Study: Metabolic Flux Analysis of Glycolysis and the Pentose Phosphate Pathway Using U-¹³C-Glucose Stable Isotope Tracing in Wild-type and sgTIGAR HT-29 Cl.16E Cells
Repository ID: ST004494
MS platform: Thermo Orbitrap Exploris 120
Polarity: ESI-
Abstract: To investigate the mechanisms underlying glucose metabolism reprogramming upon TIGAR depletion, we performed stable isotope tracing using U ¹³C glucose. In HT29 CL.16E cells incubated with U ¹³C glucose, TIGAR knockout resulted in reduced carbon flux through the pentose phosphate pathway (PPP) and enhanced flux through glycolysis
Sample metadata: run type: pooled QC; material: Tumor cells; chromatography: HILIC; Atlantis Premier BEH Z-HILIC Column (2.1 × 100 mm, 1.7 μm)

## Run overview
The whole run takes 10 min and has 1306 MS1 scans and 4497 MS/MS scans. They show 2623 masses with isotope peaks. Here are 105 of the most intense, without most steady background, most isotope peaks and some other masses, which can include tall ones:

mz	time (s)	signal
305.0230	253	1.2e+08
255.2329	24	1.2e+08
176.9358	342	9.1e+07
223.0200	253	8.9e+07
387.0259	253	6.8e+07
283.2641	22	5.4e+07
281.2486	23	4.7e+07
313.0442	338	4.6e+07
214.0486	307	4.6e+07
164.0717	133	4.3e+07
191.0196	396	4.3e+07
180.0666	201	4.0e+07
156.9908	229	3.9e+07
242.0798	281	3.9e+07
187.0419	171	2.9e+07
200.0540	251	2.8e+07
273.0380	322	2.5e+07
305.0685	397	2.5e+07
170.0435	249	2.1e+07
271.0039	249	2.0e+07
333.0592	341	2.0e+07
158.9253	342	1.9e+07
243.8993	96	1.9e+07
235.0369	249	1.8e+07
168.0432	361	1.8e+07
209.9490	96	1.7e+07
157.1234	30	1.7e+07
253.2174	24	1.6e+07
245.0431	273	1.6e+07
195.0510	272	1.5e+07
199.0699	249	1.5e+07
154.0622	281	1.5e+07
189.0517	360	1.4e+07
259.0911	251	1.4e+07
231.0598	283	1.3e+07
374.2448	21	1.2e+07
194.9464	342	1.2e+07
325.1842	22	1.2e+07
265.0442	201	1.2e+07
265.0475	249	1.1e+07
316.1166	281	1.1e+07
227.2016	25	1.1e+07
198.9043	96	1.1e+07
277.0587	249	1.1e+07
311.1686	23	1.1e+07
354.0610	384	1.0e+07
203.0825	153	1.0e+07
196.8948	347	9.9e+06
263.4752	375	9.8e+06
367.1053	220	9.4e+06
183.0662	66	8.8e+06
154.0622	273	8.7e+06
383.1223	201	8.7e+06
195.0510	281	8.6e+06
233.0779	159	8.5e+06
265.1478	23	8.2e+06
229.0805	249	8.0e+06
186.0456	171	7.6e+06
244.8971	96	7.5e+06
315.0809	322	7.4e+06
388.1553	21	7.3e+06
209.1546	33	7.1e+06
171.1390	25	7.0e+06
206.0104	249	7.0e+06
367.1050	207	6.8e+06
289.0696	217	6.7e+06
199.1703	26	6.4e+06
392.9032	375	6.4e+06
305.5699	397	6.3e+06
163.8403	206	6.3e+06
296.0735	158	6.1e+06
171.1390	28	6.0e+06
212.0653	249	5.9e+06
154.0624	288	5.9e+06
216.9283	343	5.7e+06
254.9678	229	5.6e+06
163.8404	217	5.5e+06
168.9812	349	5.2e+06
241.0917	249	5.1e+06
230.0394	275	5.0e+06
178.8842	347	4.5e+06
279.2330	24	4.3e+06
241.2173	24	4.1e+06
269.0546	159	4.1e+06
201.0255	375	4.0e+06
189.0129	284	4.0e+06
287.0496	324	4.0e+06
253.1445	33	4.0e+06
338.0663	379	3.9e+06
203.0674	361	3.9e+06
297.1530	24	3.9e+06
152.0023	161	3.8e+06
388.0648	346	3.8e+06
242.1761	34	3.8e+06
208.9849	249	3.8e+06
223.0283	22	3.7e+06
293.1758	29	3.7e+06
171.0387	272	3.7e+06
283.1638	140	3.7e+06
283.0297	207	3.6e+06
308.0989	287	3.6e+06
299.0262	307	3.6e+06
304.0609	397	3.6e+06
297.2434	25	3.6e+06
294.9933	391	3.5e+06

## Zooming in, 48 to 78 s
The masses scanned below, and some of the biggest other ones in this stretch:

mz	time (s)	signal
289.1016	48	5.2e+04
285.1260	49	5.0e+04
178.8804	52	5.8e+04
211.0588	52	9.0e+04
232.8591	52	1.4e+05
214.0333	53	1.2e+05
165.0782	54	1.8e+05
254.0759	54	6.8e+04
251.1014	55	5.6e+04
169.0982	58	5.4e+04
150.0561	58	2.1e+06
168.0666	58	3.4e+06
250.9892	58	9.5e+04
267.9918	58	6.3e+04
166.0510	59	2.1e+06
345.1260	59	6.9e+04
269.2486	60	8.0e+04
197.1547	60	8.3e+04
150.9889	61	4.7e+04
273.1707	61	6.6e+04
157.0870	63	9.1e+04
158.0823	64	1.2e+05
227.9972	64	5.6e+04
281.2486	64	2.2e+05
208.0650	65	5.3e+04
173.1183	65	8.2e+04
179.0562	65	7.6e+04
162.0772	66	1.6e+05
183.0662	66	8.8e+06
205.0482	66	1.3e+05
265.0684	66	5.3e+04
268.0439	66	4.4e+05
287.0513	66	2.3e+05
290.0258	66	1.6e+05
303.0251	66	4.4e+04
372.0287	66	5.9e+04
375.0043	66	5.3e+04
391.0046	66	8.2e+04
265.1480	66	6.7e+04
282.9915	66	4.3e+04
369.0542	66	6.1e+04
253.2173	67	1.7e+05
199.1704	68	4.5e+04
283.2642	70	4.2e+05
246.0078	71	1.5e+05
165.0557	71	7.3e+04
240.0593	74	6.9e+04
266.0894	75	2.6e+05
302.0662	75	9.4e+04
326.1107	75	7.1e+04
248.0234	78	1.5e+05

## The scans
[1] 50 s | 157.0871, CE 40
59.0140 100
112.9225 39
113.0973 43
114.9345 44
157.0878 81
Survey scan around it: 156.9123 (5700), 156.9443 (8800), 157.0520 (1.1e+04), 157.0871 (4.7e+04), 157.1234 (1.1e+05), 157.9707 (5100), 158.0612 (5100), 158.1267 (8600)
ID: Likely formula C8H14O3 ([M-H]-, ion C8H13O3-). The spectrum may be mixed.
Assigned peaks:
  157.0878 = C8H13O3- (precursor)
  113.0973 = C7H13O- (loss of CO2)
  59.0140 = C2H3O2- (loss of C6H10O)

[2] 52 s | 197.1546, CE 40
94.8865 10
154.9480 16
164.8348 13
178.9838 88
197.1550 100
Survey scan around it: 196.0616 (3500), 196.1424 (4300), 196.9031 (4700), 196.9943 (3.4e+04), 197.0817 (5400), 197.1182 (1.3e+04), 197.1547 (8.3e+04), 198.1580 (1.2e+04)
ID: Tentative composition C12H21O2-.

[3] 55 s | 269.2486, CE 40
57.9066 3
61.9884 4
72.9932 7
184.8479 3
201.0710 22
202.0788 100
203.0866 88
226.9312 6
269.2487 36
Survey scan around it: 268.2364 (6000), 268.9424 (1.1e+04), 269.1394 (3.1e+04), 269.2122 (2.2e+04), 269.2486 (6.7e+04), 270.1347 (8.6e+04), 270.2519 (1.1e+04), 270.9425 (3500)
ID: Tentative composition C17H33O2-. Some main peaks are unassigned, so the spectrum may be mixed. The spectrum may be mixed.

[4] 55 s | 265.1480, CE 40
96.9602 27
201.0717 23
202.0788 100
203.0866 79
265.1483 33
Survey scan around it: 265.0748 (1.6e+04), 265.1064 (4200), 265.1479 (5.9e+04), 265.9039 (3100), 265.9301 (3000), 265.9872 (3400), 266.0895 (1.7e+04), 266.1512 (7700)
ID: Composition C12H25O4S-; not identified further. Some main peaks are unassigned, so the spectrum may be mixed.

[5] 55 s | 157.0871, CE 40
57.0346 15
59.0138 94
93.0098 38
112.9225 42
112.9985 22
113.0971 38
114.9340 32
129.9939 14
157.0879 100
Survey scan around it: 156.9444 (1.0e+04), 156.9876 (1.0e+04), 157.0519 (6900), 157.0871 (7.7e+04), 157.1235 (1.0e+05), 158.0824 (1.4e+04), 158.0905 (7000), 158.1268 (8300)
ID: Likely formula C8H14O3 ([M-H]-, ion C8H13O3-). The spectrum may be mixed.

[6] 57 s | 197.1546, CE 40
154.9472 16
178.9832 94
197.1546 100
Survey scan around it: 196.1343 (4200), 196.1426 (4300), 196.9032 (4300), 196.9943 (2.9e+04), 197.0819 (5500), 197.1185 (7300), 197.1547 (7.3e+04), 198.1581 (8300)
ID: Tentative composition C12H21O2-.

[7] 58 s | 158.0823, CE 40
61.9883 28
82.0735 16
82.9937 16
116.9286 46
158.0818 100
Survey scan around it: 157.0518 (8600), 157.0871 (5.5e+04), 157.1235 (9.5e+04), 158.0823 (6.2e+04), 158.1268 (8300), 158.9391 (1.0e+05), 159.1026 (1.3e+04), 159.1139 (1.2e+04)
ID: Tentative composition C7H12NO3-.

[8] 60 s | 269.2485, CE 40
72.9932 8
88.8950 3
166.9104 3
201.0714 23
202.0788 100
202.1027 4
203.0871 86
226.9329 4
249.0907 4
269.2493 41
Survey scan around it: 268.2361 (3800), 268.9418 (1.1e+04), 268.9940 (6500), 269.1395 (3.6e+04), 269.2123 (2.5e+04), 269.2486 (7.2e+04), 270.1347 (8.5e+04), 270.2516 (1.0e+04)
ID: Tentative composition C17H33O2-. Some main peaks are unassigned, so the spectrum may be mixed. The spectrum may be mixed.

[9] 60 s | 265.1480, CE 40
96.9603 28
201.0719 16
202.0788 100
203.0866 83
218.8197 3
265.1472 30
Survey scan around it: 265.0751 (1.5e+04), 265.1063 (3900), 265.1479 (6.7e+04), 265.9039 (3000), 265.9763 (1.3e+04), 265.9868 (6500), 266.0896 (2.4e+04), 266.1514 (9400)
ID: Composition C12H25O4S-; not identified further. Some main peaks are unassigned, so the spectrum may be mixed.

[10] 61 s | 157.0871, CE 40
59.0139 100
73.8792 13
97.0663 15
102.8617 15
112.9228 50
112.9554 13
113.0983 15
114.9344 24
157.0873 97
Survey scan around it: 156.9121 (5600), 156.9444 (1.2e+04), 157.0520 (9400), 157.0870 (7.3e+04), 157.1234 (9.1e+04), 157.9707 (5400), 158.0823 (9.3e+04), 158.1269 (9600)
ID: Composition C8H13O3-; not identified further. The spectrum may be mixed.

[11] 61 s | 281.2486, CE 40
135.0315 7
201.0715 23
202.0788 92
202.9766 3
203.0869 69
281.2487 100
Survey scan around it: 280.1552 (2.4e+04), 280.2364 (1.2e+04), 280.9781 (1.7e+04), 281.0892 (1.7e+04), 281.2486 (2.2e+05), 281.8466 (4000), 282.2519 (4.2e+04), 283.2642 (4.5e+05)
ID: Composition C18H33O2-; not identified further. Some main peaks are unassigned, so the spectrum may be mixed.

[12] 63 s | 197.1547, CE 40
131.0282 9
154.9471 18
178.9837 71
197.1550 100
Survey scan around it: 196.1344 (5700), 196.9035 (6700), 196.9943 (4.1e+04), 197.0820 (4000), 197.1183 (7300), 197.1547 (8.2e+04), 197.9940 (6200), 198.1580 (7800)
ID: Composition C12H21O2-; not identified further.

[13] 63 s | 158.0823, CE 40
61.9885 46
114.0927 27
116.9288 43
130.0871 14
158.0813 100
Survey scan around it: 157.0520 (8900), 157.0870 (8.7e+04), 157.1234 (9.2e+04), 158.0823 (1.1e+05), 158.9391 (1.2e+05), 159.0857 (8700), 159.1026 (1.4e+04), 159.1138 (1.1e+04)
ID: Composition C7H12NO3-; not identified further.
Assigned peaks:
  158.0813 = C7H12NO3- (precursor)
  130.0871 = C6H12NO2- (loss of CO)
  114.0927 = C6H12NO- (loss of CO2)

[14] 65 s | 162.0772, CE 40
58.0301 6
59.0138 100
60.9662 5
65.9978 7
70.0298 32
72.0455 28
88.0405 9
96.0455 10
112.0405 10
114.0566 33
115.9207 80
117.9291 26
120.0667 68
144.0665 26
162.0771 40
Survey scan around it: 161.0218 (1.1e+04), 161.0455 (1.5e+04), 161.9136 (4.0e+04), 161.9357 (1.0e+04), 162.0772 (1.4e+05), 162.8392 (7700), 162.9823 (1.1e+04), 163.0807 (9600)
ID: Likely formula C6H13NO4 ([M-H]-, ion C6H12NO4-).
Assigned peaks:
  162.0771 = C6H12NO4- (precursor)
  144.0665 = C6H10NO3- (loss of H2O)
  120.0667 = C4H10NO3- (loss of C2H2O)
  114.0566 = C5H8NO2- (loss of CH4O2)
  112.0405 = C5H6NO2-
  96.0455 = C5H6NO-
  88.0405 = C3H6NO2- (loss of C3H6O2)
  72.0455 = C3H6NO- (loss of C3H6O3)
  70.0298 = C3H4NO- (loss of C3H8O3)
  65.9978 = C3NO-
  59.0138 = C2H3O2- (loss of C4H9NO2)
  58.0301 = C2H4NO- (loss of C4H8O3)

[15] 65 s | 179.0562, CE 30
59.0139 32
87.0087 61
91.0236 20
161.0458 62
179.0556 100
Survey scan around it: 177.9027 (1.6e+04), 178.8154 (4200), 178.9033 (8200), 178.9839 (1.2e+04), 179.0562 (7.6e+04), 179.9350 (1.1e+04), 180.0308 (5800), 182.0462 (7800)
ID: Composition C6H11O6-; not identified further.
Assigned peaks:
  179.0556 = C6H11O6- (precursor)
  161.0458 = C6H9O5- (loss of H2O)
  87.0087 = C3H3O3- (loss of C3H8O3)
  59.0139 = C2H3O2- (loss of C4H8O4)

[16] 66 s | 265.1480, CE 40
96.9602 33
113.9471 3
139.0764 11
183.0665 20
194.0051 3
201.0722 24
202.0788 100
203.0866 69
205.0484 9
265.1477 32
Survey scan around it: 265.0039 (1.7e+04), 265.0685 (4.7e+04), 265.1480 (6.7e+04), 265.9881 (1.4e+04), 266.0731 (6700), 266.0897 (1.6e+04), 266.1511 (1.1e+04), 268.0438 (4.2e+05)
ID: Composition C12H25O4S-; not identified further. Some main peaks are unassigned, so the spectrum may be mixed. The spectrum may be mixed.

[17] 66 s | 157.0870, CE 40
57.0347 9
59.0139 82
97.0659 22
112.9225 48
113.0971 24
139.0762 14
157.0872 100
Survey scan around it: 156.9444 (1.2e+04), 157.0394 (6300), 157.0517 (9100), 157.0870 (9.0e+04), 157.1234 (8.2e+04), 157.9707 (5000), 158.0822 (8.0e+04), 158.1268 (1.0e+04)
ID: Composition C8H13O3-; not identified further.
Assigned peaks:
  157.0872 = C8H13O3- (precursor)
  139.0762 = C8H11O2- (loss of H2O)
  113.0971 = C7H13O- (loss of CO2)
  97.0659 = C6H9O- (loss of C2H4O2)
  59.0139 = C2H3O2- (loss of C6H10O)
  57.0347 = C3H5O- (loss of C5H8O2)

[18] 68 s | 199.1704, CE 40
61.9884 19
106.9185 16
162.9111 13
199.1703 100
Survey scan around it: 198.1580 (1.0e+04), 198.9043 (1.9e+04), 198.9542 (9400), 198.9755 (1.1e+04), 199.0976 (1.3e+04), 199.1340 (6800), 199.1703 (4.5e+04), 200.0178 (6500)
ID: Tentative composition C12H23O2-. The spectrum may be mixed.

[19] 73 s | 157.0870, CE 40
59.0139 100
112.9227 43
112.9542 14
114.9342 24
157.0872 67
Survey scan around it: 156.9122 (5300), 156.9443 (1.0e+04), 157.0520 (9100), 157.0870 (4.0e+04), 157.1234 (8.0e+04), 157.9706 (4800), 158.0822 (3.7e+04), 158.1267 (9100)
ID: Likely formula C8H14O3 ([M-H]-, ion C8H13O3-). The spectrum may be mixed.
Assigned peaks:
  157.0872 = C8H13O3- (precursor)
  59.0139 = C2H3O2- (loss of C6H10O)

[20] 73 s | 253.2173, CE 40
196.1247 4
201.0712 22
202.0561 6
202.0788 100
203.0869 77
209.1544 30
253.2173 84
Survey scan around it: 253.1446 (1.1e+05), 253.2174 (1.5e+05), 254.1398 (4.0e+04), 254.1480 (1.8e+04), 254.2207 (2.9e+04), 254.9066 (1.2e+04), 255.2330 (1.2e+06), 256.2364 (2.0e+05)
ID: Likely formula C16H30O2 ([M-H]-, ion C16H29O2-). Some main peaks are unassigned, so the spectrum may be mixed.

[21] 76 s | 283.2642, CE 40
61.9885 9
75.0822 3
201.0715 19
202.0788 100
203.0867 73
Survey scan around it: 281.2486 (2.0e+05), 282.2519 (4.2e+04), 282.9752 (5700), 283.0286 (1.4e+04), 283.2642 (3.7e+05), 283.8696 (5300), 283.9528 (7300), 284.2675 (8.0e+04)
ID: Composition C18H35O2-; not identified further. Some main peaks are unassigned, so the spectrum may be mixed.

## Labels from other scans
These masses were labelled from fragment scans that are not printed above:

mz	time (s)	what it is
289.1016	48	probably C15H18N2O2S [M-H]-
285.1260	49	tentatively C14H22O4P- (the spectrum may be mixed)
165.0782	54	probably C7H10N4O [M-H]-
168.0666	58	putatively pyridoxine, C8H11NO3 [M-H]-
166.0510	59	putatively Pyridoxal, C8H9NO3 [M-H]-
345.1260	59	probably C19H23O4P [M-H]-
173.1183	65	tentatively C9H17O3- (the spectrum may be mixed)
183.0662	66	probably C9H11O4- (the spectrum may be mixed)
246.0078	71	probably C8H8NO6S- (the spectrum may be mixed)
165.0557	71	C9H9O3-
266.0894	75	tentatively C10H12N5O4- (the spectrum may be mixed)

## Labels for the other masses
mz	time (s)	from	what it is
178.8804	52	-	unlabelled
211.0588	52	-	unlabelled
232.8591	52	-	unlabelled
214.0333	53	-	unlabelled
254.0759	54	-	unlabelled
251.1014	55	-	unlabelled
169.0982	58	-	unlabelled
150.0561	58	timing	probably [M-H-H2O]- of the molecule that gives 168.0666 (putatively pyridoxine)
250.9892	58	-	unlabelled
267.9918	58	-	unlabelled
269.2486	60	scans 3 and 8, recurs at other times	tentatively C17H33O2- (the spectrum may be mixed) (perhaps background, or a peak's tail)
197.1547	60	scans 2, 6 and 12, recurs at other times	tentatively C12H21O2- (perhaps background, or a peak's tail)
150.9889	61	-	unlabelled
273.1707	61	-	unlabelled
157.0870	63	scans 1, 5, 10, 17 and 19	probably C8H14O3 [M-H]- (the spectrum may be mixed)
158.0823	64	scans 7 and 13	tentatively C7H12NO3-
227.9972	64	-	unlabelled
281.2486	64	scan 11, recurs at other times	probably C18H33O2- (the spectrum may be mixed) (perhaps background, or a peak's tail)
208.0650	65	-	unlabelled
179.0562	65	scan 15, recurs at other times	C6H11O6- (perhaps background, or a peak's tail)
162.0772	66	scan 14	probably C6H13NO4 [M-H]-
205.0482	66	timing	probably [M+Na-2H]- of the molecule that gives 183.0662 (C9H12O4)
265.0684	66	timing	probably [M-H+CH3COONa]- of the molecule that gives 183.0662 (C9H12O4)
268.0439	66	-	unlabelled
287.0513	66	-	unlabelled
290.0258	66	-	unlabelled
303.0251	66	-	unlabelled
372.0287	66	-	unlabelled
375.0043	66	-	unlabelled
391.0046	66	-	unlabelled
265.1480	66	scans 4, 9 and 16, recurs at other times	probably C12H25O4S- (the spectrum may be mixed) (perhaps background, or a peak's tail)
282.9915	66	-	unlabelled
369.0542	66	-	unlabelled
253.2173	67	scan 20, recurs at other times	probably C16H30O2 [M-H]- (the spectrum may be mixed) (perhaps background, or a peak's tail)
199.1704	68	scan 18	tentatively C12H23O2- (the spectrum may be mixed)
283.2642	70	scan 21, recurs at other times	probably C18H35O2- (the spectrum may be mixed) (perhaps background, or a peak's tail)
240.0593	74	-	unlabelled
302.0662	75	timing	probably [M+Cl]- of the molecule that gives 266.0894 (tentatively C10H13N5O4)
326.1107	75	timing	probably [M+CH3COO]- of the molecule that gives 266.0894 (tentatively C10H13N5O4)
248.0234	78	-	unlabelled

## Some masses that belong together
- At 58 s, 2 masses probably come from one molecule, putatively pyridoxine (C8H11NO3): 168.0666 [M-H]- and 150.0561 [M-H-H2O]-.
- At 66 s, 3 masses probably come from one molecule, C9H12O4: 183.0662 [M-H]-, 205.0482 [M+Na-2H]- and 265.0684 [M-H+CH3COONa]-.
- At 75 s, 3 masses probably come from one molecule, C10H13N5O4: 266.0894 [M-H]-, 326.1107 [M+CH3COO]- and 302.0662 [M+Cl]-.